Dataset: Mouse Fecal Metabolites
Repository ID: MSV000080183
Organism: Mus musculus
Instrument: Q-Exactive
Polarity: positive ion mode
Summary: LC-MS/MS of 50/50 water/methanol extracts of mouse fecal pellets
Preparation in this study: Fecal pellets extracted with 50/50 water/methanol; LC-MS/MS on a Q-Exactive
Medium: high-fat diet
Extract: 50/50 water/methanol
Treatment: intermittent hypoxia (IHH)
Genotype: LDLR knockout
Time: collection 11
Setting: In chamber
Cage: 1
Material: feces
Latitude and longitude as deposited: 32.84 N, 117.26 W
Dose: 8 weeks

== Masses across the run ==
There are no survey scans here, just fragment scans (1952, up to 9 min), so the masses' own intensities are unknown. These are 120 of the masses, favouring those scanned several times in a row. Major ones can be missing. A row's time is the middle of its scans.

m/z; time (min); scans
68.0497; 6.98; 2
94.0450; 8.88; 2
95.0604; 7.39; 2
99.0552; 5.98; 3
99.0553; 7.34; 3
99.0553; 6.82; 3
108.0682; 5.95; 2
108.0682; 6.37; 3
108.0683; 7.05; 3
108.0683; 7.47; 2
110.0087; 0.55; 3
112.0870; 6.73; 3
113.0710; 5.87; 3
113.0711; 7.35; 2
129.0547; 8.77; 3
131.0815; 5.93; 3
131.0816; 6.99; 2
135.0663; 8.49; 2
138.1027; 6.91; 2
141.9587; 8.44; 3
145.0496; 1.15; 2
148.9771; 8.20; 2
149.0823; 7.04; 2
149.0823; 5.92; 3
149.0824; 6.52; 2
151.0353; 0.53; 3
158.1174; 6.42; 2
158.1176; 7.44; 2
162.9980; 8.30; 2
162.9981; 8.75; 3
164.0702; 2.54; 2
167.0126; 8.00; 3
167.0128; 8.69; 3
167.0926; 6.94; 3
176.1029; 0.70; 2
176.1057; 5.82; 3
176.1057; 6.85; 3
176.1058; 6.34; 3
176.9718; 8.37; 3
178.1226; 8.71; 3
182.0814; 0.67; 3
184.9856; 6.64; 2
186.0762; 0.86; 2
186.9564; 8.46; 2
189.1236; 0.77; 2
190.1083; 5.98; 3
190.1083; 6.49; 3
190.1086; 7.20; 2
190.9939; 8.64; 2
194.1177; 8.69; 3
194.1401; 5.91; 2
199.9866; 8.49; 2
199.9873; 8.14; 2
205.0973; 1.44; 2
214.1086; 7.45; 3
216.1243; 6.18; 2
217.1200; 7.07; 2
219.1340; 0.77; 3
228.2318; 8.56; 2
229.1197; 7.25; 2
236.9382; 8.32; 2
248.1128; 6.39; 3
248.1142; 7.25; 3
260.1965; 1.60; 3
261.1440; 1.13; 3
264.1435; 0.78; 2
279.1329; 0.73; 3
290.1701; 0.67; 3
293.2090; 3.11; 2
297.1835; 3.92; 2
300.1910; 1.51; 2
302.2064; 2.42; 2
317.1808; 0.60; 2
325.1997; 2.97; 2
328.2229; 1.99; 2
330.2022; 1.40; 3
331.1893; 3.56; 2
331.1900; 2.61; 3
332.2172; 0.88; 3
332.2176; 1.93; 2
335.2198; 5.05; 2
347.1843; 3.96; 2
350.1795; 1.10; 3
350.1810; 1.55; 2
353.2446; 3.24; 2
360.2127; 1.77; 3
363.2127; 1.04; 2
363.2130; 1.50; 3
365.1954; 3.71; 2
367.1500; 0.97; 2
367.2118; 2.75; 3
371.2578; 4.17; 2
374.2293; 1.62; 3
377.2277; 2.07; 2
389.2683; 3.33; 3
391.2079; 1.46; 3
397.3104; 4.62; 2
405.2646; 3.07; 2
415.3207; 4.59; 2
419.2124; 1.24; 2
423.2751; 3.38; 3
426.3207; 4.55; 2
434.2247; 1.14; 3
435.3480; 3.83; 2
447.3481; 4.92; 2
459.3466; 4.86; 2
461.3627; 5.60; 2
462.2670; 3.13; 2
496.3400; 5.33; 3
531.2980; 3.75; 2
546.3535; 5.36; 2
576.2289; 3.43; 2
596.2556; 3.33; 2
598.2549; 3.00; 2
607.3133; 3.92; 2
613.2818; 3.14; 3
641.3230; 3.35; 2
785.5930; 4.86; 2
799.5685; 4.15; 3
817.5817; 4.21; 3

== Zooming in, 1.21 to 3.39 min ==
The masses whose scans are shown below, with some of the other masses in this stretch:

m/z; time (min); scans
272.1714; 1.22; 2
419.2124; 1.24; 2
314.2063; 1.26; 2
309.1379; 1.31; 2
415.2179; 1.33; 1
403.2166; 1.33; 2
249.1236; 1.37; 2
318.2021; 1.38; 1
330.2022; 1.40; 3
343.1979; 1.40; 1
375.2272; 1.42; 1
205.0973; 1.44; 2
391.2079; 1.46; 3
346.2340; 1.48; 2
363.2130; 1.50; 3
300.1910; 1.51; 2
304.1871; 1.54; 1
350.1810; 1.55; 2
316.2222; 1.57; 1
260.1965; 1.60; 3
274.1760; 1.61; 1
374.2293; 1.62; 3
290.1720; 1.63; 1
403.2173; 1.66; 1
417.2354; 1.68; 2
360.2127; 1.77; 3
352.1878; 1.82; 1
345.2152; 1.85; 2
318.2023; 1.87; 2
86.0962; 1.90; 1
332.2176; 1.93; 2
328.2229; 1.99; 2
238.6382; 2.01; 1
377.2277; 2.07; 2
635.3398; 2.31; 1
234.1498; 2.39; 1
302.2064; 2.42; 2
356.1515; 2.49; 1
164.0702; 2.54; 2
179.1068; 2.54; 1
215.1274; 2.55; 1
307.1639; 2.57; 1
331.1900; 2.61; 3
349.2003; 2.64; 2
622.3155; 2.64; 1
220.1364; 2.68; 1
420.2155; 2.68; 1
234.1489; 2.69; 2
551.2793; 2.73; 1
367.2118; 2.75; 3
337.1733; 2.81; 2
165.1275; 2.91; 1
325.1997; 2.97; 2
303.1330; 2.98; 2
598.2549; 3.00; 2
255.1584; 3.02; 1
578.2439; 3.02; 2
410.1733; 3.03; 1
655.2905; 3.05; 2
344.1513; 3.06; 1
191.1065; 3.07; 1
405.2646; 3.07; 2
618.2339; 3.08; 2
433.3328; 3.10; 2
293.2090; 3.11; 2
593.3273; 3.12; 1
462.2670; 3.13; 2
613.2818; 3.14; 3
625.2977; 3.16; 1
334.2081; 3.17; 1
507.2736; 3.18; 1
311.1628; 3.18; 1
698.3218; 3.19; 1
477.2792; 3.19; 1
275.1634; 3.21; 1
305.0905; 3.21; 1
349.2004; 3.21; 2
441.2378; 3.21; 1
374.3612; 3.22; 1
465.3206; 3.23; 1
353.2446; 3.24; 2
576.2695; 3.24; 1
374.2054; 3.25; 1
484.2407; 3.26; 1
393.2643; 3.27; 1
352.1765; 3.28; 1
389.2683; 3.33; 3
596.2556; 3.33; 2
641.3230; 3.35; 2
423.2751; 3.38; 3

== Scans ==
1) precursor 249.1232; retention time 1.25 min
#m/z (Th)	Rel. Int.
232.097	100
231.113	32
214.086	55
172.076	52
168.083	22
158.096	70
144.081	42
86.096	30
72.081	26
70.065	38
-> Composition C13H17N2O3+; not identified further. (p = 0.94).
Peak formulas, by exact mass:
70.065 C4H8N+ (C9H9NO3 lost)
72.081 C4H10N+ (C9H7NO3 lost)
86.096 C5H12N+ (C8H5NO3 lost)
144.081 C10H10N+ (C3H7NO3 lost)
158.096 C11H12N+ (C2H5NO3 lost)
172.076 C11H10NO+ (C2H7NO2 lost)
214.086 C13H12NO2+ (H2O + NH3 lost)
231.113 C13H15N2O2+ (H2O lost)
232.097 C13H14NO3+ (NH3 lost)
Chance of each structure for C13H16N2O3 [M+H]+:
2-amino-3-[2-(2-hydroxyethyl)-1H-indol-3-yl]propanoic acid, NC(Cc1c(CCO)[nH]c2ccccc12)C(=O)O: 20%
none of these: 80%

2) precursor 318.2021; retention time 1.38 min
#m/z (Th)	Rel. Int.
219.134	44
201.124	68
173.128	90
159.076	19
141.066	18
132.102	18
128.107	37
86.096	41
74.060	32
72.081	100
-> Likely formula C14H27N3O5 ([M+H]+, ion C14H28N3O5+). (p = 0.95).
Peak formulas, by exact mass:
72.081 C4H10N+
74.060 C3H8NO+
86.096 C5H12N+
128.107 C7H14NO+ (C7H14N2O4 lost)
132.102 C6H14NO2+ (C8H14N2O3 lost)
141.066 C6H9N2O2+ (C8H19NO3 lost)
159.076 C6H11N2O3+ (C8H17NO2 lost)
173.128 C8H17N2O2+ (C6H11NO3 lost)
201.124 C9H17N2O3+ (C5H11NO2 lost)
219.134 C9H19N2O4+ (C5H9NO lost)
Chance of each structure for C14H27N3O5 [M+H]+:
Thr-Val-Val, CC(C)C(NC(=O)C(NC(=O)C(N)C(C)O)C(C)C)C(=O)O: 15%
Ser-Leu-Val, CC(C)CC(NC(=O)C(N)CO)C(=O)NC(C(=O)O)C(C)C: 3%
none of these: 82%

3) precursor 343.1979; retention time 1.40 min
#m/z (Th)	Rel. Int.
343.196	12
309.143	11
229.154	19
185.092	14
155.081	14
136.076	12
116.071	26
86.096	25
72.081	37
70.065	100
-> Likely formula C15H26N4O5 ([M+H]+, ion C15H27N4O5+). (p = 0.96). Class: Carboxylic acids and derivatives.
Peak formulas, by exact mass:
70.065 C4H8N+
72.081 C4H10N+
86.096 C5H12N+
116.071 C5H10NO2+
136.076 C8H10NO+
155.081 C7H11N2O2+ (C8H16N2O3 lost)
185.092 C8H13N2O3+ (C7H14N2O2 lost)
229.154 C11H21N2O3+ (C4H6N2O2 lost)
343.196 C15H27N4O5+ (precursor)
Chance of each structure for C15H26N4O5 [M+H]+:
Asn-Ile-Pro, CCC(C)C(NC(=O)C(N)CC(N)=O)C(=O)N1CCCC1C(=O)O: 12%
Asn-Leu-Pro, CC(C)CC(NC(=O)C(N)CC(N)=O)C(=O)N1CCCC1C(=O)O: 5%
none of these: 83%

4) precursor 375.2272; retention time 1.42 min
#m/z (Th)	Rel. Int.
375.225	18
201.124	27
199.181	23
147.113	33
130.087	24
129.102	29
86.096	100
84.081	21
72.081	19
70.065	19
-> Candidate ion formulas, none certain: C21H31N2O4+, score 0.32. Low-mass fragments fit 86.096 C5H12N+, 84.081 C5H10N+, 72.081 C4H10N+, 70.065 C4H8N+. Commonly read as 86.096 (leucine or isoleucine immonium), 84.081 (lysine or pipecolate immonium), 70.065 (proline immonium), though other structures fit.

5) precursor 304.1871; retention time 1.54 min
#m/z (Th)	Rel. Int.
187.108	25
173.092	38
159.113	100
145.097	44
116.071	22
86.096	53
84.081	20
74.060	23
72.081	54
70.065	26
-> Likely formula C13H25N3O5 ([M+H]+, ion C13H26N3O5+). (p = 0.94).
Peak formulas, by exact mass:
70.065 C4H8N+
72.081 C4H10N+
74.060 C3H8NO+
84.081 C5H10N+
86.096 C5H12N+
116.071 C5H10NO2+ (C8H16N2O3 lost)
145.097 C6H13N2O2+ (C7H13NO3 lost)
159.113 C7H15N2O2+ (C6H11NO3 lost)
173.092 C7H13N2O3+ (C6H13NO2 lost)
187.108 C8H15N2O3+ (C5H11NO2 lost)
Chance of each structure for C13H25N3O5 [M+H]+:
Thr-Ala-Ile, CCC(C)C(NC(=O)C(C)NC(=O)C(N)C(C)O)C(=O)O: 15%
Ser-Val-Val, CC(C)C(NC(=O)C(NC(=O)C(N)CO)C(C)C)C(=O)O: 5%
Thr-Ala-Leu, CC(C)CC(NC(=O)C(C)NC(=O)C(N)C(C)O)C(=O)O: 3%
none of these: 77%

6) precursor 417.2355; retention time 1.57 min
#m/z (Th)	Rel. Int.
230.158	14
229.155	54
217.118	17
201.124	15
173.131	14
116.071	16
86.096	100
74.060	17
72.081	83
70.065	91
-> Likely formula C18H32N4O7 ([M+H]+, ion C18H33N4O7+). (p = 0.97).
Peak formulas, by exact mass:
70.065 C4H8N+
72.081 C4H10N+
74.060 C3H8NO+
86.096 C5H12N+
116.071 C5H10NO2+
201.124 C9H17N2O3+
217.118 C9H17N2O4+
229.155 C11H21N2O3+ (C7H12N2O4 lost)

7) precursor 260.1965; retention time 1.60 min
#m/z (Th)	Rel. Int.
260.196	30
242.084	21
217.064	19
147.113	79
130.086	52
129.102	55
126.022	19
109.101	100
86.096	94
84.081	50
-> Likely formula C12H25N3O3 ([M+H]+, ion C12H26N3O3+). (p = 0.97).
Peak formulas, by exact mass:
84.081 C5H10N+ (C7H16N2O3 lost)
86.096 C5H12N+ (C7H14N2O3 lost)
109.101 C8H13+ (C4H13N3O3 lost)
129.102 C6H13N2O+ (C6H13NO2 lost)
130.086 C6H12NO2+ (C6H14N2O lost)
147.113 C6H15N2O2+ (C6H11NO lost)
260.196 C12H26N3O3+ (precursor)

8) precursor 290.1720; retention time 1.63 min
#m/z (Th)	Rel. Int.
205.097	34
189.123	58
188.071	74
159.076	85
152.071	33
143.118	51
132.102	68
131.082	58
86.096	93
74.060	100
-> Likely formula C12H23N3O5 ([M+H]+, ion C12H24N3O5+). (p = 0.97).
Peak formulas, by exact mass:
74.060 C3H8NO+
86.096 C5H12N+
131.082 C5H11N2O2+ (C7H13NO3 lost)
132.102 C6H14NO2+ (C6H10N2O3 lost)
143.118 C7H15N2O+ (C5H9NO4 lost)
152.071 C8H10NO2+
159.076 C6H11N2O3+ (C6H13NO2 lost)
189.123 C8H17N2O3+ (C4H7NO2 lost)
205.097 C11H13N2O2+
Chance of each structure for C12H23N3O5 [M+H]+:
Thr-Gly-Leu, CC(C)CC(NC(=O)CNC(=O)C(N)C(C)O)C(=O)O: 29%
Thr-Gly-Ile, CCC(C)C(NC(=O)CNC(=O)C(N)C(C)O)C(=O)O: 13%
none of these: 58%

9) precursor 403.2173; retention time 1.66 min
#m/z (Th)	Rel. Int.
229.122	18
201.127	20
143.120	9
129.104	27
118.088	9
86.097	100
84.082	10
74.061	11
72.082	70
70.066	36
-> Likely formula C17H30N4O7 ([M+H]+, ion C17H31N4O7+). (p = 0.92).
Peak formulas, by exact mass:
70.066 C4H8N+
72.082 C4H10N+
74.061 C3H8NO+
84.082 C5H10N+
86.097 C5H12N+
201.127 C14H17O+
229.122 C15H17O2+

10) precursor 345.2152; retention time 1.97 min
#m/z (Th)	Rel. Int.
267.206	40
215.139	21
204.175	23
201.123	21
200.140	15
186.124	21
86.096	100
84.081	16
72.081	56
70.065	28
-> Likely formula C15H28N4O5 ([M+H]+, ion C15H29N4O5+). (p = 0.92).
Peak formulas, by exact mass:
70.065 C4H8N+
72.081 C4H10N+
84.081 C5H10N+
86.096 C5H12N+
186.124 C8H16N3O2+ (C7H13NO3 lost)
200.140 C9H18N3O2+ (C6H11NO3 lost)
201.123 C9H17N2O3+ (C6H12N2O2 lost)
204.175 C14H22N+ (CH7N3O5 lost)
215.139 C10H19N2O3+ (C5H10N2O2 lost)

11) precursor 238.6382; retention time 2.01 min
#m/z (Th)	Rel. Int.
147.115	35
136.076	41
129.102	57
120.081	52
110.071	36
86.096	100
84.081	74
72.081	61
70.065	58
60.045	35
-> Unassigned.

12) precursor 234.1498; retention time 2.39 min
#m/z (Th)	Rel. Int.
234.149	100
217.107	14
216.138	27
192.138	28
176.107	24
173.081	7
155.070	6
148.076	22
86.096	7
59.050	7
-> Composition C14H20NO2+; not identified further. (p = 0.99).
Peak formulas, by exact mass:
59.050 C3H7O+ (C11H13NO lost)
86.096 C5H12N+ (C9H8O2 lost)
148.076 C9H10NO+ (C5H10O lost)
176.107 C11H14NO+ (C3H6O lost)
192.138 C12H18NO+ (C2H2O lost)
216.138 C14H18NO+ (H2O lost)
234.149 C14H20NO2+ (precursor)

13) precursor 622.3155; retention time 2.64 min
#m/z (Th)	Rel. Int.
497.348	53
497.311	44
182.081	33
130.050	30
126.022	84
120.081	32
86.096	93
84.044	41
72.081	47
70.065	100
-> Low-mass fragments fit 130.050 C5H8NO3+, 120.081 C8H10N+, 86.096 C5H12N+, 84.044 C4H6NO+, 72.081 C4H10N+, 70.065 C4H8N+. Commonly read as 120.081 (phenylalanine immonium), 86.096 (leucine or isoleucine immonium), 84.044 (glutamate or glutamine fragment), though other structures fit.

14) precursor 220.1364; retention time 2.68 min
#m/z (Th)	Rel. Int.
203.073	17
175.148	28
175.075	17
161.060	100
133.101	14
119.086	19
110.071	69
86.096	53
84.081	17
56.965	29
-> Low-mass fragments fit 86.096 C5H12N+, 84.081 C5H10N+. Commonly read as 86.096 (leucine or isoleucine immonium), 84.081 (lysine or pipecolate immonium), though other structures fit.

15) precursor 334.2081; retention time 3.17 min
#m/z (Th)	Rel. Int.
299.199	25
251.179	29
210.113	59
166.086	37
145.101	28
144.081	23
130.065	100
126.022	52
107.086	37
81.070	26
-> Tentative composition C20H29O4+. The selected precursor is its M+1 isotope peak.

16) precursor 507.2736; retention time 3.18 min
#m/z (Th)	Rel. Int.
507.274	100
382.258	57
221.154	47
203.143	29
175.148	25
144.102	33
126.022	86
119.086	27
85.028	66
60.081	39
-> Likely formula C23H42N2O8S ([M+H]+, ion C23H43N2O8S+). (p = 0.78).
Peak formulas, by exact mass:
60.081 C3H10N+
85.028 C4H5O2+
119.086 C9H11+
126.022 C2H8NO3S+
144.102 C7H14NO2+
175.148 C13H19+
203.143 C14H19O+
221.154 C14H21O2+
382.258 C21H36NO5+ (C2H7NO3S lost)
507.274 C23H43N2O8S+ (precursor)
Chance of each structure for C23H42N2O8S [M+H]+:
C[N+](C)(C)CC(CC(=O)[O-])OC(=O)CCCCCCCC=CCCCC(=O)NCCS(=O)(=O)O (in silico): 11%
none of these: 89%

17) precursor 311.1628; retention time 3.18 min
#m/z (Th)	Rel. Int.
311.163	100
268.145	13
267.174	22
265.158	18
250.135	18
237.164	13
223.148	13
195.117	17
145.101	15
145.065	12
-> Tentative composition C20H23O3+. This scan alone may not settle the call. (p = 0.70).
Peak formulas, by exact mass:
145.065 C10H9O+ (C10H14O2 lost)
145.101 C11H13+ (C9H10O3 lost)
195.117 C15H15+ (C5H8O3 lost)
223.148 C17H19+ (C3H4O3 lost)
237.164 C18H21+ (C2H2O3 lost)
250.135 C18H18O+•
265.158 C19H21O+ (CH2O2 lost)
267.174 C19H23O+ (CO2 lost)
268.145 C18H20O2+•
311.163 C20H23O3+ (precursor)

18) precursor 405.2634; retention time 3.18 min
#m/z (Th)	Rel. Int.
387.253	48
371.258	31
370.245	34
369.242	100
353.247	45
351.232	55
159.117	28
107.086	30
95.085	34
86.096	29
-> Precursor loses H2O to 387.253, 2 H2O to 369.242, 3 H2O to 351.232. Low-mass fragments fit 159.117 C12H15+, 107.086 C8H11+, 95.085 C7H11+, 86.096 C5H12N+. Commonly read as 86.096 (leucine or isoleucine immonium), though other structures fit.

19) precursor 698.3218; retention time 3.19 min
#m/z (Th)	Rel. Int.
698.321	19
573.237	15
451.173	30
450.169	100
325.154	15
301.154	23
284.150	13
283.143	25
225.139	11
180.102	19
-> Likely formula C35H47N5O8S ([M+H]+, ion C35H48N5O8S+). (p = 0.85). Class: Tetrapyrroles and derivatives.
Peak formulas, by exact mass:
180.102 C10H14NO2+
450.169 C21H28N3O6S+
573.237 C28H37N4O7S+ (C7H11NO lost)
698.321 C35H48N5O8S+ (precursor)

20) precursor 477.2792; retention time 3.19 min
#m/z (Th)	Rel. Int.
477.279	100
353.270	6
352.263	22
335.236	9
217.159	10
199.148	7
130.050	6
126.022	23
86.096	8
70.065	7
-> Candidate ion formulas, none certain: C26H41N2O4S+, score 0.08. Low-mass fragments fit 130.050 C5H8NO3+, 86.096 C5H12N+, 70.065 C4H8N+. Commonly read as 86.096 (leucine or isoleucine immonium), 70.065 (proline immonium), though other structures fit.

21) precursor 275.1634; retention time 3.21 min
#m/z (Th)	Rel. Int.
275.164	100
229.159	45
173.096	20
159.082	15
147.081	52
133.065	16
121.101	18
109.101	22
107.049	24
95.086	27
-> Tentatively Podocarpic acid, CC1(C(=O)O)CCCC2(C)c3cc(O)ccc3CCC12 (C17H22O3, [M+H]+). (p = 0.55). Class: Prenol lipids.
Peak formulas, by exact mass:
95.086 C7H11+ (C10H12O3 lost)
107.049 C7H7O+ (C10H16O2 lost)
109.101 C8H13+ (C9H10O3 lost)
121.101 C9H13+ (C8H10O3 lost)
133.065 C9H9O+ (C8H14O2 lost)
147.081 C10H11O+ (C7H12O2 lost)
173.096 C12H13O+ (C5H10O2 lost)
229.159 C16H21O+ (CH2O2 lost)
275.164 C17H23O3+ (precursor)
Chance of each structure for C17H22O3 [M+H]+:
Podocarpic acid, CC1(C(=O)O)CCCC2(C)c3cc(O)ccc3CCC12: 55%
13-Hydroxy-8,11,13-podocarpatrien-18-oic acid, CC1(C(=O)O)CCCC2(C)c3ccc(O)cc3CCC12: 16%
none of these: 29%

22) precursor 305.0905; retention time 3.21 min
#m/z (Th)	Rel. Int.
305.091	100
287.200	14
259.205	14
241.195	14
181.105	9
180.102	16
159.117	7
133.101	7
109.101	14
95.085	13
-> Low-mass fragments fit 109.101 C8H13+, 95.085 C7H11+.

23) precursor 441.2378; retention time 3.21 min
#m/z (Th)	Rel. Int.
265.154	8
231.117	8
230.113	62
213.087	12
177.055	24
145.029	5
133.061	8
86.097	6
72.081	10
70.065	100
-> Likely formula C20H32N4O7 ([M+H]+, ion C20H33N4O7+). (p = 0.81).
Peak formulas, by exact mass:
70.065 C4H8N+
72.081 C4H10N+
86.097 C5H12N+
133.061 C4H9N2O3+
145.029 C9H5O2+
177.055 C10H9O3+
213.087 C9H13N2O4+
230.113 C9H16N3O4+
265.154 C14H21N2O3+ (C6H12N2O4 lost)

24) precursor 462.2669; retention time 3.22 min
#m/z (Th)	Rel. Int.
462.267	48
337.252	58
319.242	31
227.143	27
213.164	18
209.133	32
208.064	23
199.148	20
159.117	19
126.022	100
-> Tentative composition C26H40NO4S+. (p = 0.64).
Peak formulas, by exact mass:
126.022 C2H8NO3S+
159.117 C12H15+
199.148 C15H19+
208.064 C7H14NO4S+
209.133 C16H17+
213.164 C16H21+
227.143 C16H19O+
319.242 C24H31+
337.252 C24H33O+ (C2H7NO3S lost)
462.267 C26H40NO4S+ (precursor)

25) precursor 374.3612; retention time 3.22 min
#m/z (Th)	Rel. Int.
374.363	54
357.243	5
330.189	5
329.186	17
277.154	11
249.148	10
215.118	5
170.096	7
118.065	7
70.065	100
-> Candidate ion formulas, none certain: C22H48NO3+, score 0.11. Low-mass fragments fit 170.096 C12H12N+, 118.065 C8H8N+, 70.065 C4H8N+. Commonly read as 70.065 (proline immonium), though other structures fit.

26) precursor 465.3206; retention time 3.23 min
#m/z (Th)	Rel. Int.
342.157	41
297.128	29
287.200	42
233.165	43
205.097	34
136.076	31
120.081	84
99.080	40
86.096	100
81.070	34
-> Low-mass fragments fit 120.081 C8H10N+, 86.096 C5H12N+, 81.070 C6H9+. Commonly read as 120.081 (phenylalanine immonium), 86.096 (leucine or isoleucine immonium), though other structures fit.

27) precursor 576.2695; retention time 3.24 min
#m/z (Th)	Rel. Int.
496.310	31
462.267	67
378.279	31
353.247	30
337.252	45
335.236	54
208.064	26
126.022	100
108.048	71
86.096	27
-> Tentative composition C27H46NO8S2+. (p = 0.80).
Peak formulas, by exact mass:
86.096 C5H12N+
108.048 C3H10NOS+
126.022 C2H8NO3S+
208.064 C7H14NO4S+
335.236 C24H31O+
337.252 C24H33O+
353.247 C24H33O2+
378.279 C26H36NO+
462.267 C26H40NO4S+
496.310 C27H46NO5S+ (SO3 lost)

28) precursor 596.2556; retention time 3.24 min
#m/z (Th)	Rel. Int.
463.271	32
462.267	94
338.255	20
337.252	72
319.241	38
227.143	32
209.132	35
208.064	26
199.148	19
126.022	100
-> [M+H]+ of C26H45NO10S2; a weak lead is 3-Sulfocholyltaurine, CC(CCC(=O)NCCS(=O)(=O)O)C1CCC2C3C(O)CC4CC(OS(=O)(=O)O)CCC4(C)C3CC(O)C12C or something close to it. (p = 0.52). Class: Steroids and steroid derivatives.
Peak formulas, by exact mass:
126.022 C2H8NO3S+
199.148 C15H19+
208.064 C7H14NO4S+
209.132 C16H17+
227.143 C16H19O+
319.241 C24H31+
337.252 C24H33O+
462.267 C22H40NO9+ (C4H6OS2 lost)
Chance of each structure for C26H45NO10S2 [M+H]+:
3-Sulfocholyltaurine, CC(CCC(=O)NCCS(=O)(=O)O)C1CCC2C3C(O)CC4CC(OS(=O)(=O)O)CCC4(C)C3CC(O)C12C: 40%
CC(CCC(=O)NCCS(=O)(=O)O)C1CCC2C3C(OS(=O)(=O)O)CC4CC(O)CCC4(C)C3CC(O)C12C: 13%
CC(CCC(=O)NCCS(=O)(=O)O)C1CCC2C3C(OS(=O)(=O)O)C(O)C4CC(O)CCC4(C)C3CCC12C: 6%
none of these: 41%

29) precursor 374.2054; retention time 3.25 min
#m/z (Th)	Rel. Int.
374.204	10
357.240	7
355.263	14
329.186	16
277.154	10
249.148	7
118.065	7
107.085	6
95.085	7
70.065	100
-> Likely formula C20H27N3O4 ([M+H]+, ion C20H28N3O4+). (p = 0.73).
Peak formulas, by exact mass:
70.065 C4H8N+
95.085 C7H11+
107.085 C8H11+
118.065 C8H8N+
249.148 C15H21O3+ (C5H7N3O lost)
277.154 C15H21N2O3+ (C5H7NO lost)
329.186 C19H25N2O3+ (CH3NO lost)
374.204 C20H28N3O4+ (precursor)

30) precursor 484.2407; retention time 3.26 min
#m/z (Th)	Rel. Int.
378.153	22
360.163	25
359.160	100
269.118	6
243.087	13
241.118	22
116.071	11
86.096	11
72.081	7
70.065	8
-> Low-mass fragments fit 116.071 C5H10NO2+, 86.096 C5H12N+, 72.081 C4H10N+, 70.065 C4H8N+.

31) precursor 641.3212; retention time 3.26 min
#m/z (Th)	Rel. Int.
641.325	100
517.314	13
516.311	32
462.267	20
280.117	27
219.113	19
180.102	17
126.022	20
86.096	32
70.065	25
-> Low-mass fragments fit 86.096 C5H12N+, 70.065 C4H8N+. Commonly read as 86.096 (leucine or isoleucine immonium), 70.065 (proline immonium), though other structures fit.

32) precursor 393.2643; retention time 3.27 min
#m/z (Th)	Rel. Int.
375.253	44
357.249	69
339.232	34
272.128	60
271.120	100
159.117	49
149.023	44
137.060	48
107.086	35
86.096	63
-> Precursor loses H2O to 375.253, 3 H2O to 339.232. Low-mass fragments fit 159.117 C12H15+, 107.086 C8H11+, 86.096 C5H12N+. Commonly read as 86.096 (leucine or isoleucine immonium), though other structures fit.

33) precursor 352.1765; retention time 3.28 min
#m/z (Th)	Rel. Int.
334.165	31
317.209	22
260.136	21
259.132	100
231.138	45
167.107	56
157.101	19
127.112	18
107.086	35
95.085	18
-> Likely formula C15H29NO6S ([M+H]+, ion C15H30NO6S+). (p = 0.78).
Peak formulas, by exact mass:
95.085 C7H11+
107.086 C8H11+
127.112 C8H15O+
157.101 C12H13+
167.107 C10H15O2+
Chance of each structure for C15H29NO6S [M+H]+:
O=C(O)CCCCCCCCCCCC(=O)NCCS(=O)(=O)O (in silico): 16%
none of these: 84%

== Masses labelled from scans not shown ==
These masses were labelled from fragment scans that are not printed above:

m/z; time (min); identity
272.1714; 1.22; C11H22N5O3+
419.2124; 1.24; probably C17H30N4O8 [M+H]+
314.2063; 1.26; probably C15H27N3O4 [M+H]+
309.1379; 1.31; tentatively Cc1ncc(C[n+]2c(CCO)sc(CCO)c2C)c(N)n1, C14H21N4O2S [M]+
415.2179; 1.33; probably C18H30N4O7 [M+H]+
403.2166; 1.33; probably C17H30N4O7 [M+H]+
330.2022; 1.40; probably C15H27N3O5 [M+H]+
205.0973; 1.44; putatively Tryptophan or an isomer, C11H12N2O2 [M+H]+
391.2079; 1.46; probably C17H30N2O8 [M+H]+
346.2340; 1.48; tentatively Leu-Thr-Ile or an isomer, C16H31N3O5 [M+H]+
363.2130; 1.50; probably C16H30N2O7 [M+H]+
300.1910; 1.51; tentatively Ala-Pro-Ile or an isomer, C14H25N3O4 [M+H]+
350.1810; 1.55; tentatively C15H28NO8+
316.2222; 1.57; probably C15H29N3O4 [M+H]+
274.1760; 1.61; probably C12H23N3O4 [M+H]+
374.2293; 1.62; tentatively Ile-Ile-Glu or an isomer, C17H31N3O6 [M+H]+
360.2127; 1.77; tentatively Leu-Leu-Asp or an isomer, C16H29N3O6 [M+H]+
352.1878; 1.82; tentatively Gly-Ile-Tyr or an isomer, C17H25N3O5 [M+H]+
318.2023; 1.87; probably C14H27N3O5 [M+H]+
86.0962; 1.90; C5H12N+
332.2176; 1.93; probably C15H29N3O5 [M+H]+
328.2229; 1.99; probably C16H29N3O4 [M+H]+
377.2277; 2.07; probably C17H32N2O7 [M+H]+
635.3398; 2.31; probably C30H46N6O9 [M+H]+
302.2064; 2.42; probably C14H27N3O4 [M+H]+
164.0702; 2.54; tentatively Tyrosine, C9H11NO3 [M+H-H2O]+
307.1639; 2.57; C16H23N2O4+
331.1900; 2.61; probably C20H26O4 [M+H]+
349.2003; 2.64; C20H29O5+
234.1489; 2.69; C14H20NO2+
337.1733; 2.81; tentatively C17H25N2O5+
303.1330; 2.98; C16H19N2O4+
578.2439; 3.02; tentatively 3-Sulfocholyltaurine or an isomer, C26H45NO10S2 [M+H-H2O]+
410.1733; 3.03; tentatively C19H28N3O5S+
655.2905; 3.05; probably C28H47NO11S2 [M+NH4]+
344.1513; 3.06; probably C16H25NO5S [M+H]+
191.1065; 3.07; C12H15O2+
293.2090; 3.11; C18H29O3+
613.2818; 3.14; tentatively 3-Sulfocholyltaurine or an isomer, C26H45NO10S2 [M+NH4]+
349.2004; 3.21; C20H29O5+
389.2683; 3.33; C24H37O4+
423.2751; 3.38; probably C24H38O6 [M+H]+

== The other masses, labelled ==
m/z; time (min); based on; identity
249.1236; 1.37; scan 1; C13H17N2O3+
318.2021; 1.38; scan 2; probably C14H27N3O5 [M+H]+
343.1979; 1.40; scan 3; probably C15H26N4O5 [M+H]+
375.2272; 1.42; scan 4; not assigned
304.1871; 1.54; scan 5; probably C13H25N3O5 [M+H]+
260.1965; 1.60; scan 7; probably C12H25N3O3 [M+H]+
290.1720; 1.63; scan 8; probably C12H23N3O5 [M+H]+
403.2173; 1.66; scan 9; probably C17H30N4O7 [M+H]+
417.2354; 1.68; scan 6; probably C18H32N4O7 [M+H]+
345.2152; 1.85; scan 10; probably C15H28N4O5 [M+H]+
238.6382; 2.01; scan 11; not assigned
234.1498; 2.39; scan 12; C14H20NO2+
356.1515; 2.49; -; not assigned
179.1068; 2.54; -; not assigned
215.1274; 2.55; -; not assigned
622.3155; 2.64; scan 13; not assigned
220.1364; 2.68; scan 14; not assigned
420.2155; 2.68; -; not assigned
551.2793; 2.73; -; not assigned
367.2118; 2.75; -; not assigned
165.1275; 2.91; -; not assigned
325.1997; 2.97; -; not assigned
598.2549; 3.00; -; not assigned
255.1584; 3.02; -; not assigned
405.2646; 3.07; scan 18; not assigned
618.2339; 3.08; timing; probably [M+Na]+ of the molecule that gives 613.2818 (tentatively 3-Sulfocholyltaurine or an isomer)
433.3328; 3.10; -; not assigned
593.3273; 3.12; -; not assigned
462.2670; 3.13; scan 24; tentatively C26H40NO4S+
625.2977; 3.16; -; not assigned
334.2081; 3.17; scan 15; perhaps an isotope peak of C20H29O4+
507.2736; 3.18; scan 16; probably C23H42N2O8S [M+H]+
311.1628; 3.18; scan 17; tentatively C20H23O3+
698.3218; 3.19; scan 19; probably C35H47N5O8S [M+H]+
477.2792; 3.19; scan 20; not assigned
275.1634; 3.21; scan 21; tentatively Podocarpic acid, C17H22O3 [M+H]+
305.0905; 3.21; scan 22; not assigned
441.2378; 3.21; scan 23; probably C20H32N4O7 [M+H]+
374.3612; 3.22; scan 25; not assigned
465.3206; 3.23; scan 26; not assigned
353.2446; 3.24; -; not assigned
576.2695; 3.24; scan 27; tentatively C27H46NO8S2+
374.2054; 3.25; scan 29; probably C20H27N3O4 [M+H]+
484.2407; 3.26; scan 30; not assigned
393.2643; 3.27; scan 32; not assigned
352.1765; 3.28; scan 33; probably C15H29NO6S [M+H]+
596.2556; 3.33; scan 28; tentatively 3-Sulfocholyltaurine or an isomer, C26H45NO10S2 [M+H]+
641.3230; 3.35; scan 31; not assigned

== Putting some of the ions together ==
- At 3.14 min, 2 masses probably come from one molecule, tentatively 3-Sulfocholyltaurine or an isomer (C26H45NO10S2): 613.2818 [M+NH4]+ and 618.2339 [M+Na]+.